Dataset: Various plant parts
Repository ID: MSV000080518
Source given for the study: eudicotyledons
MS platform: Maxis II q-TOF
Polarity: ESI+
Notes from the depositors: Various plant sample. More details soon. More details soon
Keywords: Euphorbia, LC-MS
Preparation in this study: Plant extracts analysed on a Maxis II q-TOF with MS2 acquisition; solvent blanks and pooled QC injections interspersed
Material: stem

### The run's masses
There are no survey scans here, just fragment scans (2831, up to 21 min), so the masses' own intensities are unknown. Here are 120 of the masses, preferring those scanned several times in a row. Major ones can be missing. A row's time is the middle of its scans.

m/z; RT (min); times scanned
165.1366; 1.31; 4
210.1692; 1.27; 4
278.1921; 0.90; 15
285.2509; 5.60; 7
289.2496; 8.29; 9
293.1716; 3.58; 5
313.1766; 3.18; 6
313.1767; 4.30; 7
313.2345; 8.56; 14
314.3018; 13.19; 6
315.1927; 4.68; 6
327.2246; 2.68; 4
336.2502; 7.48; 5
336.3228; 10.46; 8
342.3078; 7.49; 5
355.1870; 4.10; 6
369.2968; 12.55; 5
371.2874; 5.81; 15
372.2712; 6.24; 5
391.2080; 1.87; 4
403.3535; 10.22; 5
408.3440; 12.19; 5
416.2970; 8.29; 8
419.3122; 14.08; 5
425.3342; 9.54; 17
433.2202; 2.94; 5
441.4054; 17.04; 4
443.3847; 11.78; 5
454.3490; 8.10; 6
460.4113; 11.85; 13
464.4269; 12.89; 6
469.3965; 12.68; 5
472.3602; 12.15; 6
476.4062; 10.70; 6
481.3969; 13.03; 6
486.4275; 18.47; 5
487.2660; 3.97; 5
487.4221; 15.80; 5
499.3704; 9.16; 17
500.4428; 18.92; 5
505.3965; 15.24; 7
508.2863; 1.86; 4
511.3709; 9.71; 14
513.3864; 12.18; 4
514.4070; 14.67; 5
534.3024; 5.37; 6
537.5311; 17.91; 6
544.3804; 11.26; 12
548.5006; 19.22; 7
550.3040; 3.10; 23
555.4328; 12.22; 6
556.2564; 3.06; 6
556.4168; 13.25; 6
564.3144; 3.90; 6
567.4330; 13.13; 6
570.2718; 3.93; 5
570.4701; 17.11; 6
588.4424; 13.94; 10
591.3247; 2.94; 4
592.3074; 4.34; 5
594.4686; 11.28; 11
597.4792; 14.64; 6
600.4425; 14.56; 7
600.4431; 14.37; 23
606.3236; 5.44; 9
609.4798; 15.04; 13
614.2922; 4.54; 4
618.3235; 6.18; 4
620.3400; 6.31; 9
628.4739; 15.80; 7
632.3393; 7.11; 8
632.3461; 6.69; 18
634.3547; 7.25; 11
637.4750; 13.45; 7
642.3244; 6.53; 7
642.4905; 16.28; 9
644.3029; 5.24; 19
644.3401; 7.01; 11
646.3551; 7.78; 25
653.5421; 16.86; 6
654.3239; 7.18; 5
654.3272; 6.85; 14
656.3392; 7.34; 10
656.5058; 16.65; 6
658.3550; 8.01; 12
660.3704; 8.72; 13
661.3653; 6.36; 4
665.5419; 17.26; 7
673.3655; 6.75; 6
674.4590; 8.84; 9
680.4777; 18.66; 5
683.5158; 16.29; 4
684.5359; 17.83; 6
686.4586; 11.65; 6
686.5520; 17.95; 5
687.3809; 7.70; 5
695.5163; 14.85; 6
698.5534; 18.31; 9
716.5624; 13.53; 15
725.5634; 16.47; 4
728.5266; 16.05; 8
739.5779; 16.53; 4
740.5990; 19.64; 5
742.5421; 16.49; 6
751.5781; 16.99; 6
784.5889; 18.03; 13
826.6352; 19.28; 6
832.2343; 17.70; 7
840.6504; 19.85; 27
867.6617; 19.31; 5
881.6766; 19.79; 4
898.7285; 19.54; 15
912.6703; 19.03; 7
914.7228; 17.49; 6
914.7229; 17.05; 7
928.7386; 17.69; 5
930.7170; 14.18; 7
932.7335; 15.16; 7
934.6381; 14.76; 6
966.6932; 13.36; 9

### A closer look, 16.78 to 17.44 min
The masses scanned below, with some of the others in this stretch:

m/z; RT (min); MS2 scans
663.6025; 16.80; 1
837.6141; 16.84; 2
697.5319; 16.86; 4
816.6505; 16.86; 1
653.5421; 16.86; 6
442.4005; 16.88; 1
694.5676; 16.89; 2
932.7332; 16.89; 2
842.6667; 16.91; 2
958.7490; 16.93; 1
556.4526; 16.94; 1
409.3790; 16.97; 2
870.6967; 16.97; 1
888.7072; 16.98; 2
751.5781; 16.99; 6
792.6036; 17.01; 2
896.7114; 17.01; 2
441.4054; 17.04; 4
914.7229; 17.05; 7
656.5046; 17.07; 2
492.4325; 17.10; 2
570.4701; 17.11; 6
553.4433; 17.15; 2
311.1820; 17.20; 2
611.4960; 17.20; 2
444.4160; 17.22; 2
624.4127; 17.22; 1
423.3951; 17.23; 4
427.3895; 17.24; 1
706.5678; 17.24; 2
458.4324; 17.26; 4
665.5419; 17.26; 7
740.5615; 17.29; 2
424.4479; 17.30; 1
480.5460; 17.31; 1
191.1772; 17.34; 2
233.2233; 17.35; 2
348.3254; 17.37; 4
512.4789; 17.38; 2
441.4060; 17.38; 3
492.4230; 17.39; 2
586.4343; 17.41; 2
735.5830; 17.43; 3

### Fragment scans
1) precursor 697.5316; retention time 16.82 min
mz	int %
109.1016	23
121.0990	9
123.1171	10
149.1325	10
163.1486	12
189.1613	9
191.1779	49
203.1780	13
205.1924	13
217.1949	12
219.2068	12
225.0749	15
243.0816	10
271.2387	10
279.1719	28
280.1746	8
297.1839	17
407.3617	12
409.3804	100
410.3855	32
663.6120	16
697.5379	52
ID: Ion formula probably C39H73N2O8+. This ion alone may not settle the call.
Peak assignments: 109.1016 C8H13+; 123.1171 C9H15+; 149.1325 C11H17+; 163.1486 C12H19+; 191.1779 C14H23+; 203.1780 C15H23+; 217.1949 C16H25+; 219.2068 C11H27N2O2+; 225.0749 C11H13O5+; 297.1839 C20H25O2+; 407.3617 C25H47N2O2+; 409.3804 C25H49N2O2+; 697.5379 C39H73N2O8+ (precursor)

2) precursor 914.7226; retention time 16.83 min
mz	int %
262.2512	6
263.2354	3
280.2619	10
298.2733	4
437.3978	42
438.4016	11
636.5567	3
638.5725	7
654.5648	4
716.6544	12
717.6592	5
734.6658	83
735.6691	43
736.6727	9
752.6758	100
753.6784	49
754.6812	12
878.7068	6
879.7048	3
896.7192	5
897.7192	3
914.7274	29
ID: Precursor loses C6H10O5 to 752.6758, C6H12O6 to 734.6658.

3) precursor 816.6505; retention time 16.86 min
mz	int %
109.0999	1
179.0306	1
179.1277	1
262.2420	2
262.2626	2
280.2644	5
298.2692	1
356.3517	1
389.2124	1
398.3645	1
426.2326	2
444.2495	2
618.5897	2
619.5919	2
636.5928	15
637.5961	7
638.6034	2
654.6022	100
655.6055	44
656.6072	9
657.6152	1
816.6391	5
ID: Lipid HexCer 40:1;O4 (C46H89NO10, [M+H]+); chains and positions are not fixed.
Peak assignments: 280.2644 C18H34NO+; 636.5928 C40H78NO4+; 654.6022 C40H80NO5+

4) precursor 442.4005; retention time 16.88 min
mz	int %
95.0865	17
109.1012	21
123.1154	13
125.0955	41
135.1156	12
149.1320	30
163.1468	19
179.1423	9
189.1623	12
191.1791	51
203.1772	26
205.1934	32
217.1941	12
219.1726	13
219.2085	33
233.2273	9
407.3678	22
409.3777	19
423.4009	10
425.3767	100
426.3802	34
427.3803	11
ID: Ion C30H52NO+, likely [M+NH4]+ of C30H48O; structure open.
Peak assignments: 95.0865 C7H11+; 109.1012 C8H13+; 123.1154 C9H15+; 125.0955 C8H13O+; 135.1156 C10H15+; 149.1320 C11H17+; 163.1468 C12H19+; 179.1423 C12H19O+; 189.1623 C14H21+; 191.1791 C14H23+; 203.1772 C15H23+; 205.1934 C15H25+; 217.1941 C16H25+; 219.1726 C15H23O+; 219.2085 C16H27+; 233.2273 C17H29+; 407.3678 C30H47+ (loss of H2O + NH3); 425.3767 C30H49O+ (loss of NH3)

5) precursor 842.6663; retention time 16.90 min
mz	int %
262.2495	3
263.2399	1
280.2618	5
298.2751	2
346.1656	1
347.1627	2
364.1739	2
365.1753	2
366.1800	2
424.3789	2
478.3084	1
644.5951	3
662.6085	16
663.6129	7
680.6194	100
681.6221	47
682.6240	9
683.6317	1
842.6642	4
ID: The ion is C48H92NO10+. Class: Sphingolipids.
Peak assignments: 280.2618 C18H34NO+; 662.6085 C42H80NO4+; 680.6194 C42H82NO5+; 842.6642 C48H92NO10+ (precursor)

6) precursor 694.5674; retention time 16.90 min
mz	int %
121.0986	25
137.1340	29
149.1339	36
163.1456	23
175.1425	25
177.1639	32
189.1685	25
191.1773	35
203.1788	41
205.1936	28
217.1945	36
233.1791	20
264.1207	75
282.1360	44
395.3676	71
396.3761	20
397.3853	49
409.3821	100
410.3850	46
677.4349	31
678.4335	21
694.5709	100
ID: Fragments with one fitting formula: 149.1339 C11H17+, 137.1340 C10H17+.

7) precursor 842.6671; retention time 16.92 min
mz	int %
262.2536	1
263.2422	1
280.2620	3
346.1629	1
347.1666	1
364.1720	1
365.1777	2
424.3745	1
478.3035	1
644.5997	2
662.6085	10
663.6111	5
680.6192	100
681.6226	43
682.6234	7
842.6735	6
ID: The ion is C48H92NO10+. Class: Sphingolipids.
Peak assignments: 662.6085 C42H80NO4+; 680.6192 C42H82NO5+; 842.6735 C48H92NO10+ (precursor)

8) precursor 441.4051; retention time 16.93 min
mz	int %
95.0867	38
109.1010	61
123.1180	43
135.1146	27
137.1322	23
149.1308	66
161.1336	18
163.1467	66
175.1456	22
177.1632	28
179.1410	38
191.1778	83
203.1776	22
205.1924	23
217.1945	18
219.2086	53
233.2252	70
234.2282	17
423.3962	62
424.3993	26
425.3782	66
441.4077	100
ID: Ion C31H53O+, likely [M+H]+ of C31H52O; structure open. Class: Prenol lipids.
Peak assignments: 95.0867 C7H11+; 109.1010 C8H13+; 123.1180 C9H15+; 137.1322 C10H17+; 149.1308 C11H17+; 161.1336 C12H17+; 163.1467 C12H19+; 177.1632 C13H21+; 179.1410 C12H19O+; 191.1778 C14H23+; 203.1776 C15H23+; 205.1924 C15H25+; 217.1945 C16H25+; 219.2086 C16H27+; 233.2252 C17H29+; 423.3962 C31H51+ (loss of H2O); 425.3782 C30H49O+ (loss of CH4); 441.4077 C31H53O+ (precursor)

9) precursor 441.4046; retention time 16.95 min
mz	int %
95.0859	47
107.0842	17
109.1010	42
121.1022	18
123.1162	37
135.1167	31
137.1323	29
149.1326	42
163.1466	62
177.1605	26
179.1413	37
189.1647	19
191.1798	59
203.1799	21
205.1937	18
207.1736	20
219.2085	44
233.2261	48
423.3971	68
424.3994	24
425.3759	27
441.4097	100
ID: Ion C31H53O+, likely [M+H]+ of C31H52O; structure open. This scan alone may not settle the call.
Peak assignments: 95.0859 C7H11+; 107.0842 C8H11+; 109.1010 C8H13+; 121.1022 C9H13+; 123.1162 C9H15+; 135.1167 C10H15+; 137.1323 C10H17+; 149.1326 C11H17+; 163.1466 C12H19+; 179.1413 C12H19O+; 189.1647 C14H21+; 191.1798 C14H23+; 203.1799 C15H23+; 205.1937 C15H25+; 207.1736 C14H23O+; 219.2085 C16H27+; 233.2261 C17H29+; 423.3971 C31H51+ (loss of H2O); 425.3759 C30H49O+ (loss of CH4); 441.4097 C31H53O+ (precursor)

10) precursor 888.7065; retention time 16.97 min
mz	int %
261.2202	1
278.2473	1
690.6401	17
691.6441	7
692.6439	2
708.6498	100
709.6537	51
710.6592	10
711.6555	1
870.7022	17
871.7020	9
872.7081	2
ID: Probably HexCer 44:1;O5, C50H97NO11, as [M+H]+.
Peak assignments: 690.6401 C44H84NO4+; 708.6498 C44H86NO5+; 709.6537 C48H85O3+; 870.7022 C50H96NO10+ (loss of H2O)

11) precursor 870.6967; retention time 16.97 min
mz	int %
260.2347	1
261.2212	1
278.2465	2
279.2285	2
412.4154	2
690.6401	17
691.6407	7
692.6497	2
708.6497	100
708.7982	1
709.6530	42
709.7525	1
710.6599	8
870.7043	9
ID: Appears at about the same time as scan 10, and the two masses fit one molecule, C50H97NO11, as [M+H]+ there and [M+H-H2O]+ here. That would make the ion C50H96NO10+.
Peak assignments: 690.6401 C44H84NO4+; 708.6497 C44H86NO5+; 710.6599 C44H88NO5+; 870.7043 C50H96NO10+ (precursor)

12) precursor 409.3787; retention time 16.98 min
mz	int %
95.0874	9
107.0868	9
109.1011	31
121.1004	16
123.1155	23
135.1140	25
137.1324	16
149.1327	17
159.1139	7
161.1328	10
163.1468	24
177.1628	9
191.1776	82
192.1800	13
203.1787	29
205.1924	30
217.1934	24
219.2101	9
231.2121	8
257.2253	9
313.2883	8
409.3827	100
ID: The ion is C30H49+. This scan alone may not settle the call.
Peak assignments: 107.0868 C8H11+; 109.1011 C8H13+; 121.1004 C9H13+; 123.1155 C9H15+; 137.1324 C10H17+; 149.1327 C11H17+; 161.1328 C12H17+; 163.1468 C12H19+; 177.1628 C13H21+; 191.1776 C14H23+; 203.1787 C15H23+; 205.1924 C15H25+; 217.1934 C16H25+; 219.2101 C16H27+; 231.2121 C17H27+; 257.2253 C19H29+; 313.2883 C23H37+ (loss of C7H12); 409.3827 C30H49+ (precursor)
Candidates for C30H52O2 [M+H-2H2O]+, with the chance of each: Dammarenediol II, CC(C)=CCCC(C)(O)C1CCC2(C)C1CCC1C3(C)CCC(O)C(C)(C)C3CCC12C 0.13; none of these 0.87

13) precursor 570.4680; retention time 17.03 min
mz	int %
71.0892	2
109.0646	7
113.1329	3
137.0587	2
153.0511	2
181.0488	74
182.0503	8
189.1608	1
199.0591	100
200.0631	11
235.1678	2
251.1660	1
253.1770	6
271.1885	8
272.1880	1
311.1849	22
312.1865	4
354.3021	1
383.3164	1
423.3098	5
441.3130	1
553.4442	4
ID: Ion C33H64NO6+, likely [M+NH4]+ of C33H60O6; structure open.
Peak assignments: 109.0646 C7H9O+; 181.0488 C9H9O4+; 199.0591 C9H11O5+; 253.1770 C15H25O3+; 271.1885 C15H27O4+; 311.1849 C17H27O5+
Candidates for C33H60O6 [M+NH4]+, with the chance of each: tris(2-ethylhexyl) cyclohexane-1,2,4-tricarboxylate, CCCCC(CC)COC(=O)C1CCC(C(=O)OCC(CC)CCCC)C(C(=O)OCC(CC)CCCC)C1 0.16; tris(2-ethylhexyl) cyclohexane-1,2,3-tricarboxylate, CCCCC(CC)COC(=O)C1CCCC(C(=O)OCC(CC)CCCC)C1C(=O)OCC(CC)CCCC 0.09; tris(2-ethylhexyl) cyclohexane-1,3,5-tricarboxylate, CCCCC(CC)COC(=O)C1CC(C(=O)OCC(CC)CCCC)CC(C(=O)OCC(CC)CCCC)C1 0.07; trioctyl cyclohexane-1,3,5-tricarboxylate, CCCCCCCCOC(=O)C1CC(C(=O)OCCCCCCCC)CC(C(=O)OCCCCCCCC)C1 0.06; tris(6-methylheptyl) cyclohexane-1,2,3-tricarboxylate, CC(C)CCCCCOC(=O)C1CCCC(C(=O)OCCCCCC(C)C)C1C(=O)OCCCCCC(C)C 0.05; none of these 0.57

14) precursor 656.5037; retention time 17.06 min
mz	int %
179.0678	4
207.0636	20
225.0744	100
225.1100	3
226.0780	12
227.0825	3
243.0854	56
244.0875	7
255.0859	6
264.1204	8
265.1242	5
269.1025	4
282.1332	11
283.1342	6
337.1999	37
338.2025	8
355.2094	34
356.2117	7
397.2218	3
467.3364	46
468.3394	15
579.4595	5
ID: Ion C37H70NO8+, likely [M+NH4]+ of C37H66O8; structure open. Class: Carboxylic acids and derivatives.
Peak assignments: 179.0678 C10H11O3+; 207.0636 C11H11O4+; 225.0744 C11H13O5+; 243.0854 C11H15O6+; 255.0859 C12H15O6+; 264.1204 C14H18NO4+; 265.1242 C18H17O2+; 269.1025 C13H17O6+; 282.1332 C14H20NO5+; 337.1999 C19H29O5+; 355.2094 C19H31O6+; 467.3364 C27H47O6+; 579.4595 C35H63O6+ (loss of C2H7NO2)

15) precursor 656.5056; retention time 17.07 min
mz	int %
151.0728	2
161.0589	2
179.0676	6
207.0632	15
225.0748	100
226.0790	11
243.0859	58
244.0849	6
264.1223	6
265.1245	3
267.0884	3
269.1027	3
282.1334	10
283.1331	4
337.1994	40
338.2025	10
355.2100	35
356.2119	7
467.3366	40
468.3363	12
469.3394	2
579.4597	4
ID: Ion C37H70NO8+, likely [M+NH4]+ of C37H66O8; structure open. Class: Carboxylic acids and derivatives.
Peak assignments: 207.0632 C11H11O4+; 225.0748 C11H13O5+; 243.0859 C11H15O6+; 264.1223 C14H18NO4+; 282.1334 C14H20NO5+; 337.1994 C19H29O5+; 355.2100 C19H31O6+; 467.3366 C27H47O6+; 468.3363 C26H46NO6+

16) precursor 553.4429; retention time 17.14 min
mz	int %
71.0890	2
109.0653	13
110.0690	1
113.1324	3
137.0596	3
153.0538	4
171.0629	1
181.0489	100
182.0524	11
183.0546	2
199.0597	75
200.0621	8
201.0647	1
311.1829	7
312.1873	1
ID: Appears at about the same time as scan 13, and the two masses fit one molecule, C33H60O6, as [M+NH4]+ there and [M+H]+ here. The ion is then C33H61O6+.
Peak assignments: 109.0653 C7H9O+; 181.0489 C9H9O4+; 199.0597 C9H11O5+; 311.1829 C17H27O5+
Candidates for C33H60O6 [M+H]+, with the chance of each: tris(2-ethylhexyl) cyclohexane-1,2,4-tricarboxylate, CCCCC(CC)COC(=O)C1CCC(C(=O)OCC(CC)CCCC)C(C(=O)OCC(CC)CCCC)C1 0.13; tris(2-ethylhexyl) cyclohexane-1,2,3-tricarboxylate, CCCCC(CC)COC(=O)C1CCCC(C(=O)OCC(CC)CCCC)C1C(=O)OCC(CC)CCCC 0.13; trioctyl cyclohexane-1,3,5-tricarboxylate, CCCCCCCCOC(=O)C1CC(C(=O)OCCCCCCCC)CC(C(=O)OCCCCCCCC)C1 0.06; tris(2-ethylhexyl) cyclohexane-1,3,5-tricarboxylate, CCCCC(CC)COC(=O)C1CC(C(=O)OCC(CC)CCCC)CC(C(=O)OCC(CC)CCCC)C1 0.04; tris(6-methylheptyl) cyclohexane-1,3,5-tricarboxylate, CC(C)CCCCCOC(=O)C1CC(C(=O)OCCCCCC(C)C)CC(C(=O)OCCCCCC(C)C)C1 0.03; none of these 0.61

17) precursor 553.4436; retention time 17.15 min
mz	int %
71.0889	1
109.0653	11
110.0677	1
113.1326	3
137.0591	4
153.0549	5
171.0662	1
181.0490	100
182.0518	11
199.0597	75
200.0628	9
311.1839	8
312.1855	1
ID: Elutes with scan 13, and the two masses fit one molecule, C33H60O6, as [M+NH4]+ there and [M+H]+ here. So this ion is probably C33H61O6+.
Peak assignments: 109.0653 C7H9O+; 137.0591 C8H9O2+; 153.0549 C8H9O3+; 181.0490 C9H9O4+; 199.0597 C9H11O5+; 311.1839 C17H27O5+
Candidates for C33H60O6 [M+H]+, with the chance of each: tris(2-ethylhexyl) cyclohexane-1,2,4-tricarboxylate, CCCCC(CC)COC(=O)C1CCC(C(=O)OCC(CC)CCCC)C(C(=O)OCC(CC)CCCC)C1 0.13; tris(2-ethylhexyl) cyclohexane-1,2,3-tricarboxylate, CCCCC(CC)COC(=O)C1CCCC(C(=O)OCC(CC)CCCC)C1C(=O)OCC(CC)CCCC 0.13; trioctyl cyclohexane-1,3,5-tricarboxylate, CCCCCCCCOC(=O)C1CC(C(=O)OCCCCCCCC)CC(C(=O)OCCCCCCCC)C1 0.06; tris(2-ethylhexyl) cyclohexane-1,3,5-tricarboxylate, CCCCC(CC)COC(=O)C1CC(C(=O)OCC(CC)CCCC)CC(C(=O)OCC(CC)CCCC)C1 0.04; tris(6-methylheptyl) cyclohexane-1,3,5-tricarboxylate, CC(C)CCCCCOC(=O)C1CC(C(=O)OCCCCCC(C)C)CC(C(=O)OCCCCCC(C)C)C1 0.03; none of these 0.61

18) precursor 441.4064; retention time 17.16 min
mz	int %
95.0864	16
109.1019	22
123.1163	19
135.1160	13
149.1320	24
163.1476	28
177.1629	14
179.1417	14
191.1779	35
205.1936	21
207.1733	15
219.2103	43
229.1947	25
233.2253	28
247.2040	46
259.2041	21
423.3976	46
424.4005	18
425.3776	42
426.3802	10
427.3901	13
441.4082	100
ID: The ion is C31H53O+.
Peak assignments: 95.0864 C7H11+; 109.1019 C8H13+; 123.1163 C9H15+; 135.1160 C10H15+; 149.1320 C11H17+; 163.1476 C12H19+; 177.1629 C13H21+; 179.1417 C12H19O+; 191.1779 C14H23+; 205.1936 C15H25+; 207.1733 C14H23O+; 219.2103 C16H27+; 229.1947 C17H25+; 233.2253 C17H29+; 247.2040 C17H27O+; 259.2041 C18H27O+; 423.3976 C31H51+ (loss of H2O); 425.3776 C30H49O+ (loss of CH4); 427.3901 C30H51O+ (loss of CH2); 441.4082 C31H53O+ (precursor)

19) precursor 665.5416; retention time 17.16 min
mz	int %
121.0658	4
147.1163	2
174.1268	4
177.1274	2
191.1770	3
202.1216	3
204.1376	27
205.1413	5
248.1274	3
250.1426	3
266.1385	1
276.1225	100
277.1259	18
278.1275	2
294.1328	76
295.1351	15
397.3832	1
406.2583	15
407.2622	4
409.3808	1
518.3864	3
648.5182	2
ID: Ion formula probably C39H73N2O6+.
Peak assignments: 121.0658 C8H9O+; 174.1268 C12H16N+; 204.1376 C13H18NO+; 276.1225 C15H18NO4+; 294.1328 C15H20NO5+

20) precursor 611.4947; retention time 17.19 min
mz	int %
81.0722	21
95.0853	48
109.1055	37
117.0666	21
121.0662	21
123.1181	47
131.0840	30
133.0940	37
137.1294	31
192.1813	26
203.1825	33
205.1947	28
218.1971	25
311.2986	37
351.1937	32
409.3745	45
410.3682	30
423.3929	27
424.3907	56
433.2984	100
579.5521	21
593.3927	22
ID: Ion formula probably C35H67N2O6+. This ion alone may not settle the call.

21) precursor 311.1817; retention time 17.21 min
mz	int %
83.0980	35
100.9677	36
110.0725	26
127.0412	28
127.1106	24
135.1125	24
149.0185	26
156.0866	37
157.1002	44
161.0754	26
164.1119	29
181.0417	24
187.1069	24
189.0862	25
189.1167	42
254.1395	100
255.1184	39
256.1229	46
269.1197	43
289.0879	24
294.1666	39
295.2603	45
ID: Precursor loses C4H8 to 255.1184.

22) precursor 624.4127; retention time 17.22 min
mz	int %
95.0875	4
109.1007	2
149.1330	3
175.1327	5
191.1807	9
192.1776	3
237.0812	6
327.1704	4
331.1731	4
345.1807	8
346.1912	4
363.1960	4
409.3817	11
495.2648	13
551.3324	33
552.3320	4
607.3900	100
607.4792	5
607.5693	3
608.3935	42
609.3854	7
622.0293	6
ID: Precursor loses NH3 to 607.3900.

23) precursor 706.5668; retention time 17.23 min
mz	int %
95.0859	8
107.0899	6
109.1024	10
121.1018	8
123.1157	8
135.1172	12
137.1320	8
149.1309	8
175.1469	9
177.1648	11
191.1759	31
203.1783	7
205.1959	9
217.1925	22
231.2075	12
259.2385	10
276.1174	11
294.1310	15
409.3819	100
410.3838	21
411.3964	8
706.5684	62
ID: Fragments with one fitting formula: 135.1172 C10H15+, 121.1018 C9H13+, 109.1024 C8H13+, 95.0859 C7H11+.

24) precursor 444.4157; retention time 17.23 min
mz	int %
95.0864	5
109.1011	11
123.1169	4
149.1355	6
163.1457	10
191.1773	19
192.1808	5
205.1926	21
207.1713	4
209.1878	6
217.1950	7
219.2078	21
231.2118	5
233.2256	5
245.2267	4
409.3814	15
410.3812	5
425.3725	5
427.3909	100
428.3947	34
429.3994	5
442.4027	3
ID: Ion C30H54NO+, likely [M+NH4]+ of C30H50O; structure open. This scan alone may not settle the call.
Peak assignments: 95.0864 C7H11+; 109.1011 C8H13+; 191.1773 C14H23+; 205.1926 C15H25+; 209.1878 C14H25O+; 217.1950 C16H25+; 219.2078 C16H27+; 231.2118 C17H27+; 233.2256 C17H29+; 409.3814 C30H49+ (loss of H2O + NH3); 410.3812 C29H48N+; 427.3909 C30H51O+ (loss of NH3)

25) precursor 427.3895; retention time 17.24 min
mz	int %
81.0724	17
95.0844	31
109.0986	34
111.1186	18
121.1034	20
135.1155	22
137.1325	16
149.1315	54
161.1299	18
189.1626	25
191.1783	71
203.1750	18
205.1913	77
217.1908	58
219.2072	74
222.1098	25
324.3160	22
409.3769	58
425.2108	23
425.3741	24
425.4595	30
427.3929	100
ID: Ion formula probably C30H51O+. This scan alone may not settle the call. Some main peaks are unassigned, so the spectrum may be mixed.

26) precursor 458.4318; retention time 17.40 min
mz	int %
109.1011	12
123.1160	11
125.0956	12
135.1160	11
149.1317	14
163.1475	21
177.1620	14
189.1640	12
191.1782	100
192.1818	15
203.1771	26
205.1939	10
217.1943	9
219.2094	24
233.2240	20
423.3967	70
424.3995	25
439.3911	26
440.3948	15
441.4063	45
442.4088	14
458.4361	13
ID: The ion is C31H56NO+.
Peak assignments: 109.1011 C8H13+; 123.1160 C9H15+; 125.0956 C8H13O+; 135.1160 C10H15+; 149.1317 C11H17+; 163.1475 C12H19+; 177.1620 C13H21+; 189.1640 C14H21+; 191.1782 C14H23+; 203.1771 C15H23+; 205.1939 C15H25+; 217.1943 C16H25+; 219.2094 C16H27+; 233.2240 C17H29+; 423.3967 C31H51+ (loss of H2O + NH3); 441.4063 C31H53O+ (loss of NH3); 458.4361 C31H56NO+ (precursor)

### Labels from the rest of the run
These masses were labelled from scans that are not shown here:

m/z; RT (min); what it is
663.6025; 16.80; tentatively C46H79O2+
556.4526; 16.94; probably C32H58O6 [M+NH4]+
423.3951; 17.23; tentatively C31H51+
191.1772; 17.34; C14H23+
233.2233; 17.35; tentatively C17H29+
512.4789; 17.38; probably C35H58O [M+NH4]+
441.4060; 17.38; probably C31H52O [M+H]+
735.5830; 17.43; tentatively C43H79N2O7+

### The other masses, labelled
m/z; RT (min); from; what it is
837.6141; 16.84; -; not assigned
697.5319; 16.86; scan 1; tentatively C39H73N2O8+
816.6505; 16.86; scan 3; HexCer 40:1;O4, C46H89NO10 [M+H]+
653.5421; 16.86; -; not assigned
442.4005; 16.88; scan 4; probably C30H48O [M+NH4]+
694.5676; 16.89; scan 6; not assigned
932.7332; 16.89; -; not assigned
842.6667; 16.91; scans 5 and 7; C48H92NO10+
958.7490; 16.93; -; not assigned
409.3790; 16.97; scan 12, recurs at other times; probably C30H49+ (perhaps background, or a peak's tail)
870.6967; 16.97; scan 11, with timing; probably [M+H-H2O]+ of the molecule that gives 888.7072 (likely HexCer 44:1;O5)
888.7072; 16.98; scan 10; likely HexCer 44:1;O5, C50H97NO11 [M+H]+
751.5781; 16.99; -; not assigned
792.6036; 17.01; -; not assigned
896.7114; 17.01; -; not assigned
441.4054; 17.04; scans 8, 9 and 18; probably C31H52O [M+H]+
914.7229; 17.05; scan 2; not assigned
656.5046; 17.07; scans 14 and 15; probably C37H66O8 [M+NH4]+
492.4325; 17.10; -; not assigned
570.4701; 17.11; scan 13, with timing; probably [M+NH4]+ of the molecule that gives 553.4433 (C33H60O6)
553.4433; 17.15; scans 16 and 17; probably C33H60O6 [M+H]+
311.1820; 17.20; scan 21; not assigned
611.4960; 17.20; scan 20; tentatively C35H67N2O6+
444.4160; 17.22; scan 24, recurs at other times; probably C30H50O [M+NH4]+ (perhaps background, or a peak's tail)
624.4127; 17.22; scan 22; not assigned
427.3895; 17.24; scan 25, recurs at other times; tentatively C30H51O+ (the spectrum may be mixed) (perhaps background, or a peak's tail)
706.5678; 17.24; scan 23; not assigned
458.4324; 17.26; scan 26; C31H56NO+
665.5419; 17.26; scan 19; tentatively C39H73N2O6+
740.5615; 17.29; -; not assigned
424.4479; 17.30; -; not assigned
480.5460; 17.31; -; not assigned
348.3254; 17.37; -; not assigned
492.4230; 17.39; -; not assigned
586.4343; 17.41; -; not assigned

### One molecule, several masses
- At 16.98 min, 2 masses probably come from one molecule, likely HexCer 44:1;O5 (C50H97NO11): 888.7072 [M+H]+ and 870.6967 [M+H-H2O]+.
- At 17.15 min, 2 masses probably come from one molecule, C33H60O6: 553.4433 [M+H]+ and 570.4701 [M+NH4]+.